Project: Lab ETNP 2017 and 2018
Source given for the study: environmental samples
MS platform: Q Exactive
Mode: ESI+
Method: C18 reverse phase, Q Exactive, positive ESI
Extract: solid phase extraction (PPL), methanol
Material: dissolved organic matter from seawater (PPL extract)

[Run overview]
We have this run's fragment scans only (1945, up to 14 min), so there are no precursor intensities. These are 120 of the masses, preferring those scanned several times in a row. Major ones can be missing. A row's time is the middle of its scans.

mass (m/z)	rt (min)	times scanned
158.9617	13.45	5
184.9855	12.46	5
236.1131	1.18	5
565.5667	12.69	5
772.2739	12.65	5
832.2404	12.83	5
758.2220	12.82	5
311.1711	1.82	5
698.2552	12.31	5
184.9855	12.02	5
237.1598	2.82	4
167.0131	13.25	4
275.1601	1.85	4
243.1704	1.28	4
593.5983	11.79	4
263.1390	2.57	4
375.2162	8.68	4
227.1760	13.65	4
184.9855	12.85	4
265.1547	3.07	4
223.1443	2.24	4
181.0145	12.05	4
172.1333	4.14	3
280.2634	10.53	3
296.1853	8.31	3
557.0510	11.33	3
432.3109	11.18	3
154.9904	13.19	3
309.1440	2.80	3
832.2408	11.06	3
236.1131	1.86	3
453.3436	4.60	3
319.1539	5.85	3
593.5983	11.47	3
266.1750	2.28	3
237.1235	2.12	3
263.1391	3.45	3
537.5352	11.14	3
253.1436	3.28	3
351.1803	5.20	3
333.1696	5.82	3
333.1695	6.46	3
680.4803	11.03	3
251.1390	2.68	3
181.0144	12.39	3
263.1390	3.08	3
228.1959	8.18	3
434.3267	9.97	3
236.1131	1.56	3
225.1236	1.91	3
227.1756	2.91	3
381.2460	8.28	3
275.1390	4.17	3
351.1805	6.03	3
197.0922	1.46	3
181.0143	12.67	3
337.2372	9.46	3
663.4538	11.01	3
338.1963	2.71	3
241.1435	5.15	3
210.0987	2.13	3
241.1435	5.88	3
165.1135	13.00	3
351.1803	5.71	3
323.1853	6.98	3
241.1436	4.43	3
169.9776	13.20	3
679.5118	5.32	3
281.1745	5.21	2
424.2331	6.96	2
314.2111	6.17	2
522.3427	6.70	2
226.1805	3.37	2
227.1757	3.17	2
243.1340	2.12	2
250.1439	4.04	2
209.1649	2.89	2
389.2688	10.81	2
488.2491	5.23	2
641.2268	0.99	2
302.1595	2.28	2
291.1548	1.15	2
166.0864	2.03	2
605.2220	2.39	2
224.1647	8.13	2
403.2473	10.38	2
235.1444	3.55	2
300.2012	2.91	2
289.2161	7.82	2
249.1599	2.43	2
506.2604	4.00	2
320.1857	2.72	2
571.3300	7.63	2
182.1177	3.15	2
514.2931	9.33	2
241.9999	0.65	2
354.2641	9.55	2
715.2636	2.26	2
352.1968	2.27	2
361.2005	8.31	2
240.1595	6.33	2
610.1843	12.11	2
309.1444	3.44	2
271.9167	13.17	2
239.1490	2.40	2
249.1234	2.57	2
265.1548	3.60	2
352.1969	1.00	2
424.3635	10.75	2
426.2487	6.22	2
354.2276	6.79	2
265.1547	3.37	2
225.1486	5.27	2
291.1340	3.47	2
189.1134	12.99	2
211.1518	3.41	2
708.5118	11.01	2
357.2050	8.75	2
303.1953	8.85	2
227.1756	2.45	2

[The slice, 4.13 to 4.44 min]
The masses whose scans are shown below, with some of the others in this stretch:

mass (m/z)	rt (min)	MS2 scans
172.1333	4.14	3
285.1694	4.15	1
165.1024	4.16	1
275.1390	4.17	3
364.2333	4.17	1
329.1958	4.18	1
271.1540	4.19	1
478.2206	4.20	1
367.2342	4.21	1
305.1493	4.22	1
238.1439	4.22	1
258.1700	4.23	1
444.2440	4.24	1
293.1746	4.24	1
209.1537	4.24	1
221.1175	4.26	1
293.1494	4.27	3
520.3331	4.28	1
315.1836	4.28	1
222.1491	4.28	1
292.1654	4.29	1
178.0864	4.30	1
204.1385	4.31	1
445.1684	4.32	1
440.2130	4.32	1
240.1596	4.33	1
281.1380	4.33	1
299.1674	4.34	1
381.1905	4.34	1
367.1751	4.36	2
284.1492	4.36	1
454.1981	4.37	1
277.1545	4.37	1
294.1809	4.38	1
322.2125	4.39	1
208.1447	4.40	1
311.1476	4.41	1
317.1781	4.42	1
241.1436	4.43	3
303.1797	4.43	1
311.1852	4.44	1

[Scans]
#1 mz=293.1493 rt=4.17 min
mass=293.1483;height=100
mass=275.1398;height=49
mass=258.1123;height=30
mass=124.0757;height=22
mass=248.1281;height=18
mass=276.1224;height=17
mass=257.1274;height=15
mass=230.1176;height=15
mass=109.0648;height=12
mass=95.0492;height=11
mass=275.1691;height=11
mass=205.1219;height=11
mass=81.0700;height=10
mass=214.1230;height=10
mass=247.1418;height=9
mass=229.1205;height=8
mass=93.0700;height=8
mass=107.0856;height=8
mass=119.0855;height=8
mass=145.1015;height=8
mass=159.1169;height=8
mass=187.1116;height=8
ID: Composition C15H21N2O4+; not identified further. Confidence 0.99.
Peaks: 81.0700 C6H9+ | 93.0700 C7H9+ | 95.0492 C6H7O+ | 107.0856 C8H11+ | 109.0648 C7H9O+ | 119.0855 C9H11+ | 124.0757 C7H10NO+ | 187.1116 C13H15O+ | 205.1219 C13H17O2+ | 214.1230 C14H16NO+ | 230.1176 C14H16NO2+ | 248.1281 C14H18NO3+ | 257.1274 C15H17N2O2+ | 258.1123 C15H16NO3+ | 275.1398 C15H19N2O3+ | 276.1224 C15H18NO4+ | 293.1483 C15H21N2O4+ precursor
Possible structures for C15H20N2O4 [M+H]+ (probability): Bripiodionen, CC(C)C1OC(=C2C(=O)C(CC(N)=O)N=C2O)C=CC1C, p=12% | Epiderstatin, CC1CC(C)C(O)=NC1=CC(=O)CC1CC(=O)N=C(O)C1, p=12% | CC1CC(C)C(O)=C(C(=N)CC2CC(=O)NC(=O)C2)C1=O, p=3% | not listed, p=73%

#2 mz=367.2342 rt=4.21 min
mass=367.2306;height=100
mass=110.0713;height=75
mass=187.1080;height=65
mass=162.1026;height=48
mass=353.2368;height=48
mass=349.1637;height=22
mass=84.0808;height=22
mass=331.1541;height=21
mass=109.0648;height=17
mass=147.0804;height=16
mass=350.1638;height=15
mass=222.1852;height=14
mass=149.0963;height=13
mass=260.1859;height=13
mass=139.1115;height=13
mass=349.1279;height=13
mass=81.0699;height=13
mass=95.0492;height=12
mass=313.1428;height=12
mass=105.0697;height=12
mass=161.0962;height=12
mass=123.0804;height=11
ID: By mass alone: 162.1026 C9H12N3+, 149.0963 C10H13O+, 139.1115 C9H15O+, 123.0804 C8H11O+, 110.0713 C5H8N3+, 109.0648 C7H9O+, 105.0697 C8H9+, 95.0492 C6H7O+, 84.0808 C5H10N+, 81.0699 C6H9+. Possible markers: 110.0713 (histidine immonium), 84.0808 (lysine or pipecolate immonium). Candidate ion formulas, none certain: C18H31N4O4+ 0.10. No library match.

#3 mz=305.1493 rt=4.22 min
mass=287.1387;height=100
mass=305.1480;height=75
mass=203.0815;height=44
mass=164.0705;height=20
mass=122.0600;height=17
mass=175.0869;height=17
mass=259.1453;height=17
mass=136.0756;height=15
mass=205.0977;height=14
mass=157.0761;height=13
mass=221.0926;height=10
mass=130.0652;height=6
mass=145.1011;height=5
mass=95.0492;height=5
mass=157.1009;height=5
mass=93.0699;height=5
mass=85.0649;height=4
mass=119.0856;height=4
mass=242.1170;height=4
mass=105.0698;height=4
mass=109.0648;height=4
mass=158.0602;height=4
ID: Composition C16H21N2O4+; not identified further. Confidence 0.99.
Peaks: 85.0649 C5H9O+ | 93.0699 C7H9+ | 95.0492 C6H7O+ | 105.0698 C8H9+ | 109.0648 C7H9O+ | 119.0856 C9H11+ | 122.0600 C7H8NO+ | 130.0652 C9H8N+ | 136.0756 C8H10NO+ | 157.0761 C10H9N2+ | 157.1009 C12H13+ | 158.0602 C10H8NO+ | 164.0705 C9H10NO2+ | 175.0869 C10H11N2O+ | 203.0815 C11H11N2O2+ | 205.0977 C11H13N2O2+ | 221.0926 C11H13N2O3+ | 242.1170 C15H16NO2+ | 287.1387 C16H19N2O3+ | 305.1480 C16H21N2O4+ precursor

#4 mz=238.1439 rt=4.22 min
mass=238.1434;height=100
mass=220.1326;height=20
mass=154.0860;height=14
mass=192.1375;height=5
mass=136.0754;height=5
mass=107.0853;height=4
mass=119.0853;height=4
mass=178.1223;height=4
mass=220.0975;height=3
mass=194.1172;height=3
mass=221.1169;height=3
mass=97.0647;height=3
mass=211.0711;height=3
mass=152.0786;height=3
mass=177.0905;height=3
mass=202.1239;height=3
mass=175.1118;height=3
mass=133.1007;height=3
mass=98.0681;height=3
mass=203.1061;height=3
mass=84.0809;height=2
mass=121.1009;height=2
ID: Composition C13H20NO3+; not identified further. Confidence 0.99.
Peaks: 84.0809 C5H10N+ | 97.0647 C6H9O+ | 107.0853 C8H11+ | 119.0853 C9H11+ | 136.0754 C8H10NO+ | 154.0860 C8H12NO2+ | 175.1118 C12H15O+ | 177.0905 C11H13O2+ | 178.1223 C11H16NO+ | 192.1375 C12H18NO+ | 194.1172 C11H16NO2+ | 203.1061 C13H15O2+ | 220.1326 C13H18NO2+ | 221.1169 C13H17O3+ | 238.1434 C13H20NO3+ precursor

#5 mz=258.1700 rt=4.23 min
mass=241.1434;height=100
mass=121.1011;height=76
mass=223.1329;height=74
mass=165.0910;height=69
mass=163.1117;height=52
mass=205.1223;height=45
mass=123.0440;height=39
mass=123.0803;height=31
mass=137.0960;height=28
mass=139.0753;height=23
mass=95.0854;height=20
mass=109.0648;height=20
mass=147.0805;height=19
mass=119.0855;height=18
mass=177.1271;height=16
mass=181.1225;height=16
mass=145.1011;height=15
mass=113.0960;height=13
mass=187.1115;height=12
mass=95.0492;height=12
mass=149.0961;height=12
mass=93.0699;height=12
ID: Ion C13H24NO4+, likely [M+NH4]+ of C13H20O4; structure open. Confidence 0.94.
Peaks: 93.0699 C7H9+ | 95.0492 C6H7O+ | 95.0854 C7H11+ | 109.0648 C7H9O+ | 113.0960 C7H13O+ | 119.0855 C9H11+ | 123.0440 C7H7O2+ | 123.0803 C8H11O+ | 137.0960 C9H13O+ | 139.0753 C8H11O2+ | 147.0805 C10H11O+ | 149.0961 C10H13O+ | 163.1117 C11H15O+ | 165.0910 C10H13O2+ | 177.1271 C12H17O+ | 181.1225 C11H17O2+ | 187.1115 C13H15O+ | 205.1223 C13H17O2+ | 223.1329 C13H19O3+ | 241.1434 C13H21O4+

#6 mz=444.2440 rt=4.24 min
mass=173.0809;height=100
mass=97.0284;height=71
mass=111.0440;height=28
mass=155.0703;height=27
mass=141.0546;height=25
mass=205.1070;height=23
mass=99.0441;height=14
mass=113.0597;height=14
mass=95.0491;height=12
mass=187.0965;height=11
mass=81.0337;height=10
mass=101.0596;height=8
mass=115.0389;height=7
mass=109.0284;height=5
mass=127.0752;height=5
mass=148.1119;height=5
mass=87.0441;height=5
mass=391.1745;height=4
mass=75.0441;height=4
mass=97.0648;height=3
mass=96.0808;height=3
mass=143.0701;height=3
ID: Ion C18H38NO11+, likely [M+NH4]+ of C18H34O11; structure open. Confidence 0.92. Class: Organooxygen compounds.
Peaks: 81.0337 C5H5O+ | 87.0441 C4H7O2+ | 95.0491 C6H7O+ | 97.0284 C5H5O2+ | 99.0441 C5H7O2+ | 101.0596 C5H9O2+ | 109.0284 C6H5O2+ | 111.0440 C6H7O2+ | 113.0597 C6H9O2+ | 115.0389 C5H7O3+ | 127.0752 C7H11O2+ | 141.0546 C7H9O3+ | 155.0703 C8H11O3+ | 173.0809 C8H13O4+ | 187.0965 C9H15O4+ | 205.1070 C9H17O5+
Possible structures for C18H34O11 [M+NH4]+ (probability): COCC1OC(OC2C(COC)OC(O)C(OC)C2OC)C(OC)C(OC)C1O, p=27% | COCC1OC(OC2C(CO)OC(O)C(OC)C2OC)C(OC)C(OC)C1OC, p=6% | not listed, p=67%

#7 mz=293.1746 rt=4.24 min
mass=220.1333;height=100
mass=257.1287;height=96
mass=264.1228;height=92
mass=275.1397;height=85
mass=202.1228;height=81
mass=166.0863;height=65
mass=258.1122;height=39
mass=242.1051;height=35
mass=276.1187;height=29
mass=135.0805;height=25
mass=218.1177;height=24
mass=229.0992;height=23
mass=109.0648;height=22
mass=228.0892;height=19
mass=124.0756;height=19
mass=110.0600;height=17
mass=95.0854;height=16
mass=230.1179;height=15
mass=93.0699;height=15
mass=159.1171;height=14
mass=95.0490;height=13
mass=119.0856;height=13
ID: Ion formula probably C17H25O4+. This ion alone may not settle the call. Much of the strong signal is not assigned to this ion.

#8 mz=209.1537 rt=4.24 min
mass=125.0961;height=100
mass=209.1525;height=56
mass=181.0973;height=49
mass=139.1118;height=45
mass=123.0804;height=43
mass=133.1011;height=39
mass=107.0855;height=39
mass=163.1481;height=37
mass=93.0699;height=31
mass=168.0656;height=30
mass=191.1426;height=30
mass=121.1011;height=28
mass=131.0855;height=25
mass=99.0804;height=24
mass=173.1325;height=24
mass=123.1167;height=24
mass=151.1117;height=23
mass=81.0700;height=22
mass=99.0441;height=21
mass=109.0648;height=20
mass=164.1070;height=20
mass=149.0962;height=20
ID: Ion C13H21O2+, likely [M+H]+ of C13H20O2; structure open. Confidence 0.73.
Peaks: 81.0700 C6H9+ | 93.0699 C7H9+ | 99.0441 C5H7O2+ | 99.0804 C6H11O+ | 107.0855 C8H11+ | 109.0648 C7H9O+ | 123.0804 C8H11O+ | 123.1167 C9H15+ | 125.0961 C8H13O+ | 131.0855 C10H11+ | 139.1118 C9H15O+ | 149.0962 C10H13O+ | 151.1117 C10H15O+ | 163.1481 C12H19+ | 173.1325 C13H17+ | 191.1426 C13H19O+ | 209.1525 C13H21O2+ precursor
Possible structures for C13H20O2 [M+H]+ (probability): CC(=O)C=CC12OC1(C)CCCC2(C)C, p=21% | 3,5,5-trimethyl-4-(3-oxobutyl)cyclohex-2-en-1-one, CC(=O)CCC1C(C)=CC(=O)CC1(C)C, p=9% | not listed, p=70%

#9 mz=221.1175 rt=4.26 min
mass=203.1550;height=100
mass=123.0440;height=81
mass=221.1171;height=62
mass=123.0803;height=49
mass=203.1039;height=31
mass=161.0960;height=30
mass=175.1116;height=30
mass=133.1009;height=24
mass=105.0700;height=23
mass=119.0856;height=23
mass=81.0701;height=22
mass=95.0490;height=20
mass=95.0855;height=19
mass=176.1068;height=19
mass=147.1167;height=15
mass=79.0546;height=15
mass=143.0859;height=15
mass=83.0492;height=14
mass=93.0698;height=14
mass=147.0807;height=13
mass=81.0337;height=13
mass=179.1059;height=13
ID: Ion C13H17O3+, likely [M+H]+ of C13H16O3; structure open. Confidence 0.71.
Peaks: 79.0546 C6H7+ | 81.0337 C5H5O+ | 81.0701 C6H9+ | 83.0492 C5H7O+ | 93.0698 C7H9+ | 95.0490 C6H7O+ | 95.0855 C7H11+ | 105.0700 C8H9+ | 119.0856 C9H11+ | 123.0440 C7H7O2+ | 123.0803 C8H11O+ | 143.0859 C11H11+ | 147.0807 C10H11O+ | 147.1167 C11H15+ | 161.0960 C11H13O+ | 175.1116 C12H15O+ | 179.1059 C11H15O2+ | 221.1171 C13H17O3+ precursor
Possible structures for C13H16O3 [M+H]+ (probability): CC(=O)C=CC12OC1(C)C=CC(=O)C2(C)C, p=15% | not listed, p=85%

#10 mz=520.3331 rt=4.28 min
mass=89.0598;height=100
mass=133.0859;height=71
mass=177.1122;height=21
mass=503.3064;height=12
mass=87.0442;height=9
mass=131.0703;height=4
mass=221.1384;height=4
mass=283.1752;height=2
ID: undecaethylene glycol, C22H46O12, [M+NH4]+, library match (level 2). SMILES OCCOCCOCCOCCOCCOCCOCCOCCOCCOCCOCCO.
Peaks: 87.0442 C4H7O2+ | 89.0598 C4H9O2+ (*CCOCCO) | 131.0703 C6H11O3+ | 177.1122 C8H17O4+ (*CCOCCOCCOCCO) | 221.1384 C10H21O5+ (*CCOCCOCCOCCOCCO) | 503.3064 C22H47O12+

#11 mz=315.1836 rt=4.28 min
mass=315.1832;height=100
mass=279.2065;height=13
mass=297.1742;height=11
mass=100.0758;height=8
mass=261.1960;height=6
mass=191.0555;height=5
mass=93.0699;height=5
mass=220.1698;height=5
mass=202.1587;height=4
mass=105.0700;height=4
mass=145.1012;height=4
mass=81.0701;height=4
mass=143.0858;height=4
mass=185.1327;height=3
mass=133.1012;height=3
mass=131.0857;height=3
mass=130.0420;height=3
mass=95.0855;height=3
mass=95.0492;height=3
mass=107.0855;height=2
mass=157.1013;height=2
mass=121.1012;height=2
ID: Precursor loses HCl to 279.2065. By mass alone: 157.1013 C12H13+, 143.0858 C11H11+, 131.0857 C10H11+, 107.0855 C8H11+, 105.0700 C8H9+, 100.0758 C5H10NO+, 95.0855 C7H11+, 95.0492 C6H7O+, 93.0699 C7H9+, 81.0701 C6H9+. No confident formula. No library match.

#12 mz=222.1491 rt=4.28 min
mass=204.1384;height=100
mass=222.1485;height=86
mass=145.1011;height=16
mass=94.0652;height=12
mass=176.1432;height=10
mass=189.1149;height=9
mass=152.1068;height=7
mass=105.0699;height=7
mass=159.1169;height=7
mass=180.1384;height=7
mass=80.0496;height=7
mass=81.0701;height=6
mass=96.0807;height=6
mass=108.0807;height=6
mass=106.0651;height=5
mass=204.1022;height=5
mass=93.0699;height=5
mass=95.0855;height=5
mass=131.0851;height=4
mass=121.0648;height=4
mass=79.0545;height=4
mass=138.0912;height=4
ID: Composition C13H20NO2+; not identified further. Confidence 1.00.
Peaks: 79.0545 C6H7+ | 80.0496 C5H6N+ | 81.0701 C6H9+ | 93.0699 C7H9+ | 94.0652 C6H8N+ | 95.0855 C7H11+ | 96.0807 C6H10N+ | 105.0699 C8H9+ | 106.0651 C7H8N+ | 108.0807 C7H10N+ | 121.0648 C8H9O+ | 131.0851 C10H11+ | 138.0912 C8H12NO+ | 152.1068 C9H14NO+ | 176.1432 C12H18N+ | 180.1384 C11H18NO+ | 204.1384 C13H18NO+ | 222.1485 C13H20NO2+ precursor

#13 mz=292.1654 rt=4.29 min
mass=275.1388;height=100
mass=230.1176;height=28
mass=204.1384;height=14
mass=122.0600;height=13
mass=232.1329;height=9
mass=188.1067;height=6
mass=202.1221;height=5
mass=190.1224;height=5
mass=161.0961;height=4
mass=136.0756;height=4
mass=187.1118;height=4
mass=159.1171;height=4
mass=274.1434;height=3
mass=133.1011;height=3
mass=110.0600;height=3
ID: Composition C15H22N3O3+; not identified further. Confidence 0.99.
Peaks: 122.0600 C7H8NO+ | 161.0961 C11H13O+ | 188.1067 C12H14NO+ | 190.1224 C12H16NO+ | 202.1221 C13H16NO+ | 204.1384 C13H18NO+ | 230.1176 C14H16NO2+ | 232.1329 C14H18NO2+ | 275.1388 C15H19N2O3+

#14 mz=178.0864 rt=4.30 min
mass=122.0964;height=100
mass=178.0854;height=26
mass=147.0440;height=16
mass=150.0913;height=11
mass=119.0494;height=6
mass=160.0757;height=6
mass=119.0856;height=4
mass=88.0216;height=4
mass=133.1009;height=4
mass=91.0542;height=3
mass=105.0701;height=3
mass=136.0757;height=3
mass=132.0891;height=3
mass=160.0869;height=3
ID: Composition C10H12NO2+; not identified further. Confidence 0.96.
Peaks: 119.0494 C8H7O+ | 122.0964 C8H12N+ | 147.0440 C9H7O2+ | 150.0913 C9H12NO+ | 160.0757 C10H10NO+ | 178.0854 C10H12NO2+ precursor

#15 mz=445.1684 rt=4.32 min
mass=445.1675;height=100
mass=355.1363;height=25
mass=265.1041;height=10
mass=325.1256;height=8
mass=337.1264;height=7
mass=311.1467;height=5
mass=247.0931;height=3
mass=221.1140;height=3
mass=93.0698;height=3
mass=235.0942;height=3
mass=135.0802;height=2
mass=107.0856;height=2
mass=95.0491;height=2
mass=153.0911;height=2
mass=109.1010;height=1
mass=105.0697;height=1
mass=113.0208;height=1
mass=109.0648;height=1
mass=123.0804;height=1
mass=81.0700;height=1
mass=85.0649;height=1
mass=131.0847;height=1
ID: Precursor loses C6H12O6 to 265.1041. By mass alone: 135.0802 C9H11O+, 107.0856 C8H11+, 95.0491 C6H7O+, 93.0698 C7H9+. Candidate ion formulas, none certain: C18H30NaO11+ 0.27. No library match.

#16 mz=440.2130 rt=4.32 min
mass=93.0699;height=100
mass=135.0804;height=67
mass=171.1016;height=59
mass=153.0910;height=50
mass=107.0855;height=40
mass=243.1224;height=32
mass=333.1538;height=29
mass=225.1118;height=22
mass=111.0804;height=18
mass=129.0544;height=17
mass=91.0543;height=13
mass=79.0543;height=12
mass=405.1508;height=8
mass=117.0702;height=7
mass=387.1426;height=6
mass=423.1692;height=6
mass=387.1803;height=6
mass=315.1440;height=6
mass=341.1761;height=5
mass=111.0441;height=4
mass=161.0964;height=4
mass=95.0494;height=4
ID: Ion formula probably C18H34NO11+. Confidence 0.58.
Peaks: 79.0543 C6H7+ | 91.0543 C7H7+ | 93.0699 C7H9+ | 107.0855 C8H11+ | 111.0441 C6H7O2+ | 111.0804 C7H11O+ | 117.0702 C9H9+ | 129.0544 C6H9O3+ | 135.0804 C9H11O+ | 153.0910 C9H13O2+ | 161.0964 C11H13O+ | 171.1016 C9H15O3+ | 225.1118 C12H17O4+ | 243.1224 C12H19O5+ | 315.1440 C15H23O7+ | 333.1538 C15H25O8+

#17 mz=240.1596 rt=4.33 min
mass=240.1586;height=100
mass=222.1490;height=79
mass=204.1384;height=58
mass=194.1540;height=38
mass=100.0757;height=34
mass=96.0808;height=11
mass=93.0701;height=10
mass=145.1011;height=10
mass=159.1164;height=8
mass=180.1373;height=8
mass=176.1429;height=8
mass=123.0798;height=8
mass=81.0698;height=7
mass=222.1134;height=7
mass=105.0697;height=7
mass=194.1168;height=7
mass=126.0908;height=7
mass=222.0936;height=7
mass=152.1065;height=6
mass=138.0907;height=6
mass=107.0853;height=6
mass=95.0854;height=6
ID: Composition C13H22NO3+; not identified further. Confidence 1.00.
Peaks: 81.0698 C6H9+ | 93.0701 C7H9+ | 95.0854 C7H11+ | 96.0808 C6H10N+ | 100.0757 C5H10NO+ | 105.0697 C8H9+ | 107.0853 C8H11+ | 123.0798 C8H11O+ | 126.0908 C7H12NO+ | 138.0907 C8H12NO+ | 152.1065 C9H14NO+ | 176.1429 C12H18N+ | 194.1168 C11H16NO2+ | 194.1540 C12H20NO+ | 204.1384 C13H18NO+ | 222.1490 C13H20NO2+ | 240.1586 C13H22NO3+ precursor

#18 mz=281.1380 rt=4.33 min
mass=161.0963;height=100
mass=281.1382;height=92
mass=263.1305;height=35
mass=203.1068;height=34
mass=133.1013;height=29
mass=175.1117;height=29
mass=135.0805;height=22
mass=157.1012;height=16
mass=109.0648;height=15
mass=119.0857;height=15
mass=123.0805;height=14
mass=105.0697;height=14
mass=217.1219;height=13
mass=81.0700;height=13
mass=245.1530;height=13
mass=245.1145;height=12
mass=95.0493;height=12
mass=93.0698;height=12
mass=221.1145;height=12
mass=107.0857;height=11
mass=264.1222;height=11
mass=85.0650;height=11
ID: Ion C15H21O5+, likely [M+H]+ of C15H20O5; structure open. Confidence 0.89.
Peaks: 81.0700 C6H9+ | 85.0650 C5H9O+ | 93.0698 C7H9+ | 95.0493 C6H7O+ | 105.0697 C8H9+ | 107.0857 C8H11+ | 109.0648 C7H9O+ | 119.0857 C9H11+ | 123.0805 C8H11O+ | 135.0805 C9H11O+ | 157.1012 C12H13+ | 161.0963 C11H13O+ | 175.1117 C12H15O+ | 203.1068 C13H15O2+ | 217.1219 C14H17O2+ | 281.1382 C15H21O5+ precursor

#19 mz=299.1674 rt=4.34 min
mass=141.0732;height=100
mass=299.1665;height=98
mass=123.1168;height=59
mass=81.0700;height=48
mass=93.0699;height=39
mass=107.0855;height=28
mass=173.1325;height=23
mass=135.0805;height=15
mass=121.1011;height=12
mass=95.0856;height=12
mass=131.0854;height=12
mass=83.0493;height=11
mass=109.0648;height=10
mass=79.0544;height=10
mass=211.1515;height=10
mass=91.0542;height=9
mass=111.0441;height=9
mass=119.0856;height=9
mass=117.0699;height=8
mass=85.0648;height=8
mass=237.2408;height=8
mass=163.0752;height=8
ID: Ion formula probably C16H27O3S+. This scan alone may not settle the call. Confidence 0.69.
Peaks: 79.0544 C6H7+ | 81.0700 C6H9+ | 83.0493 C5H7O+ | 85.0648 C5H9O+ | 91.0542 C7H7+ | 93.0699 C7H9+ | 95.0856 C7H11+ | 107.0855 C8H11+ | 109.0648 C7H9O+ | 111.0441 C6H7O2+ | 117.0699 C9H9+ | 119.0856 C9H11+ | 123.1168 C9H15+ | 131.0854 C10H11+ | 135.0805 C9H11O+ | 141.0732 C8H13S+ | 163.0752 C10H11O2+ | 173.1325 C13H17+ | 211.1515 C13H23S+ | 299.1665 C16H27O3S+ precursor

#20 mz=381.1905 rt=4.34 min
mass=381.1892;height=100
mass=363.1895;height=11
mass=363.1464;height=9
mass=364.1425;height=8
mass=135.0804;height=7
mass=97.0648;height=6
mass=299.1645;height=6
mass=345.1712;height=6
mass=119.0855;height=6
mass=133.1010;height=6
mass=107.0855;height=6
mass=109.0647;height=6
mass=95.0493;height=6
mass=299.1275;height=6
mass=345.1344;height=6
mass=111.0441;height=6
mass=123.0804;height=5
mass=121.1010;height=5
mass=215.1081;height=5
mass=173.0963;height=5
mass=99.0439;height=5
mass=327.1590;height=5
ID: Precursor loses 3 H2O to 327.1590. By mass alone: 135.0804 C9H11O+, 123.0804 C8H11O+, 119.0855 C9H11+, 111.0441 C6H7O2+, 109.0647 C7H9O+, 107.0855 C8H11+, 99.0439 C5H7O2+, 97.0648 C6H9O+, 95.0493 C6H7O+. No confident formula. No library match.

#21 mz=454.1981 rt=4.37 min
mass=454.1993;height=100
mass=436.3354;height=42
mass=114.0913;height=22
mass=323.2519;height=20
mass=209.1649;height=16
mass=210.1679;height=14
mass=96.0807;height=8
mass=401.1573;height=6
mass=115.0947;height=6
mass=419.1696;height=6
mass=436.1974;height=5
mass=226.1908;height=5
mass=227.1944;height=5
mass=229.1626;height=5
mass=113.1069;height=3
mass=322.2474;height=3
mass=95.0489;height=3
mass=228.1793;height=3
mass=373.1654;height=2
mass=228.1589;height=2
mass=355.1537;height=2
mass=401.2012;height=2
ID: By mass alone: 114.0913 C6H12NO+, 113.1069 C6H13N2+, 96.0807 C6H10N+, 95.0489 C6H7O+. No confident formula. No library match.

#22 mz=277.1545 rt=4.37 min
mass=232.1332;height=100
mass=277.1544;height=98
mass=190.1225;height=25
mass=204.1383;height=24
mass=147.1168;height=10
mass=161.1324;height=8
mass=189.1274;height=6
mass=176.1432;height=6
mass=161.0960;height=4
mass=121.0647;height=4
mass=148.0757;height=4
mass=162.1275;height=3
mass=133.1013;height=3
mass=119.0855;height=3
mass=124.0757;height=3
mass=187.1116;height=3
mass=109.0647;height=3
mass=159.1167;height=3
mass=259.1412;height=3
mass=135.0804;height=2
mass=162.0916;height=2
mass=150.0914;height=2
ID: Composition C15H21N2O3+; not identified further. Confidence 1.00.
Peaks: 147.1168 C11H15+ | 161.1324 C12H17+ | 176.1432 C12H18N+ | 189.1274 C13H17O+ | 190.1225 C12H16NO+ | 204.1383 C13H18NO+ | 232.1332 C14H18NO2+ | 277.1544 C15H21N2O3+ precursor

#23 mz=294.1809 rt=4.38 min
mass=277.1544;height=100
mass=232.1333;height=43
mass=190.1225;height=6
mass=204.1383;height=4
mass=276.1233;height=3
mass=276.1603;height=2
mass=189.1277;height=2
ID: Composition C15H24N3O3+; not identified further. Confidence 0.99.
Peaks: 190.1225 C12H16NO+ | 204.1383 C13H18NO+ | 232.1333 C14H18NO2+ | 277.1544 C15H21N2O3+

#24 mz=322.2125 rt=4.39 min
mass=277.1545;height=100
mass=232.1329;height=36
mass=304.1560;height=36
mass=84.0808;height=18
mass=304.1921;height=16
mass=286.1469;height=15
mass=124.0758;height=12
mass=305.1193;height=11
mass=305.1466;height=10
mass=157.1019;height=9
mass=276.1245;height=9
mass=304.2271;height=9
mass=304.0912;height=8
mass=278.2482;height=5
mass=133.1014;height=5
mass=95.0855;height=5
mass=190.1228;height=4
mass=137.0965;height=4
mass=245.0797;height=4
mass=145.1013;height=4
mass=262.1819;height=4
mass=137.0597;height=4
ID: Ion C17H28N3O3+, likely [M+H]+ of C17H27N3O3; structure open. Confidence 0.76.
Peaks: 84.0808 C5H10N+ | 95.0855 C7H11+ | 124.0758 C7H10NO+ | 137.0597 C8H9O2+ | 137.0965 C9H13O+ | 157.1019 C12H13+ | 190.1228 C12H16NO+ | 232.1329 C14H18NO2+ | 277.1545 C15H21N2O3+

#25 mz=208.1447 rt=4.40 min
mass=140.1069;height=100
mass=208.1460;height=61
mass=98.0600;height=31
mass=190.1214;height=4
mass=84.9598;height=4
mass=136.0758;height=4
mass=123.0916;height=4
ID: Candidate ion formulas, none certain: C11H18N3O+ 0.82. The first would be C11H17N3O as [M+H]+. Under C11H18N3O+: fragments: 140.1069 C8H14NO+, 98.0600 C5H8NO+. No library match.

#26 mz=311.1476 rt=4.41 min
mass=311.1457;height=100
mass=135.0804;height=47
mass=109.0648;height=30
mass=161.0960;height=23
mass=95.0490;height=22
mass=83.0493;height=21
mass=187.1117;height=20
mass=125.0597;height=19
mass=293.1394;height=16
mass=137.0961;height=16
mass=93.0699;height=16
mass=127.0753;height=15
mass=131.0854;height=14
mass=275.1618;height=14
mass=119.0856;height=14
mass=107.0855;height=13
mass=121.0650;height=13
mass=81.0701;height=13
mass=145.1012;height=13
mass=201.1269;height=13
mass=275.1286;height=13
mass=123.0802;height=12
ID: By mass alone: 137.0961 C9H13O+, 135.0804 C9H11O+, 131.0854 C10H11+, 127.0753 C7H11O2+, 125.0597 C7H9O2+, 123.0802 C8H11O+, 121.0650 C8H9O+, 119.0856 C9H11+, 109.0648 C7H9O+, 107.0855 C8H11+, 95.0490 C6H7O+, 93.0699 C7H9+, 83.0493 C5H7O+, 81.0701 C6H9+. Candidate ion formulas, none certain: C15H20N4NaO2+ 0.08. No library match. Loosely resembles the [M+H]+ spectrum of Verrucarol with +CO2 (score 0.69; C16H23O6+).

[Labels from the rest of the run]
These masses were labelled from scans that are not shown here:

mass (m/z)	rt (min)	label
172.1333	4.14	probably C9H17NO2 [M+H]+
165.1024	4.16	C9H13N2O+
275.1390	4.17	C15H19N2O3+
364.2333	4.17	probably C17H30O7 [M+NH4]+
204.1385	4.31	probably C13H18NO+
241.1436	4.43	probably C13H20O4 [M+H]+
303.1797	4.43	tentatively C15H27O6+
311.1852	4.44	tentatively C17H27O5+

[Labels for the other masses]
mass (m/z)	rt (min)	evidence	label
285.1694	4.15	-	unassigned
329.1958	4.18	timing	probably [M+H-H2O]+ of the molecule that gives 364.2333 (C17H30O7)
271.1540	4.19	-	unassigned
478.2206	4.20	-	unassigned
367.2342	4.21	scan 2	unassigned
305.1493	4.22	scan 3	C16H21N2O4+
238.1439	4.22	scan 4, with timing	probably [M+NH4]+ of the molecule that gives 221.1175 (C13H16O3)
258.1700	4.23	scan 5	probably C13H20O4 [M+NH4]+
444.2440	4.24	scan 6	probably C18H34O11 [M+NH4]+
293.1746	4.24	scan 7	tentatively C17H25O4+ (the spectrum may be mixed)
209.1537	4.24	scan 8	probably C13H20O2 [M+H]+
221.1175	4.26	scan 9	probably C13H16O3 [M+H]+
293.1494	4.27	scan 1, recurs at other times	C15H21N2O4+ (perhaps background, or a peak's tail)
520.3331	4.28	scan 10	putatively undecaethylene glycol, C22H46O12 [M+NH4]+, usually a lab contaminant
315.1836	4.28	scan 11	unassigned
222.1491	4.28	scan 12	C13H20NO2+
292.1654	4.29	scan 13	C15H22N3O3+
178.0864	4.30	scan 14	C10H12NO2+
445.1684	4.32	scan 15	unassigned
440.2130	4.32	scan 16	tentatively C18H34NO11+
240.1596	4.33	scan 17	C13H22NO3+
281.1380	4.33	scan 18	probably C15H20O5 [M+H]+
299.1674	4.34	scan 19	tentatively C16H27O3S+
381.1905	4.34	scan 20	unassigned
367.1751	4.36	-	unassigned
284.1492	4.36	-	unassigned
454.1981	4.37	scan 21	unassigned
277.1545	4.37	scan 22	C15H21N2O3+
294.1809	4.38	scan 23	C15H24N3O3+
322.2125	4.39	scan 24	probably C17H27N3O3 [M+H]+
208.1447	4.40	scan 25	unassigned
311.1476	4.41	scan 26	unassigned
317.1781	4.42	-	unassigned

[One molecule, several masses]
- At 4.17 min, 2 masses probably come from one molecule, C17H30O7: 364.2333 [M+NH4]+ and 329.1958 [M+H-H2O]+.
- At 4.26 min, 2 masses probably come from one molecule, C13H16O3: 221.1175 [M+H]+ and 238.1439 [M+NH4]+.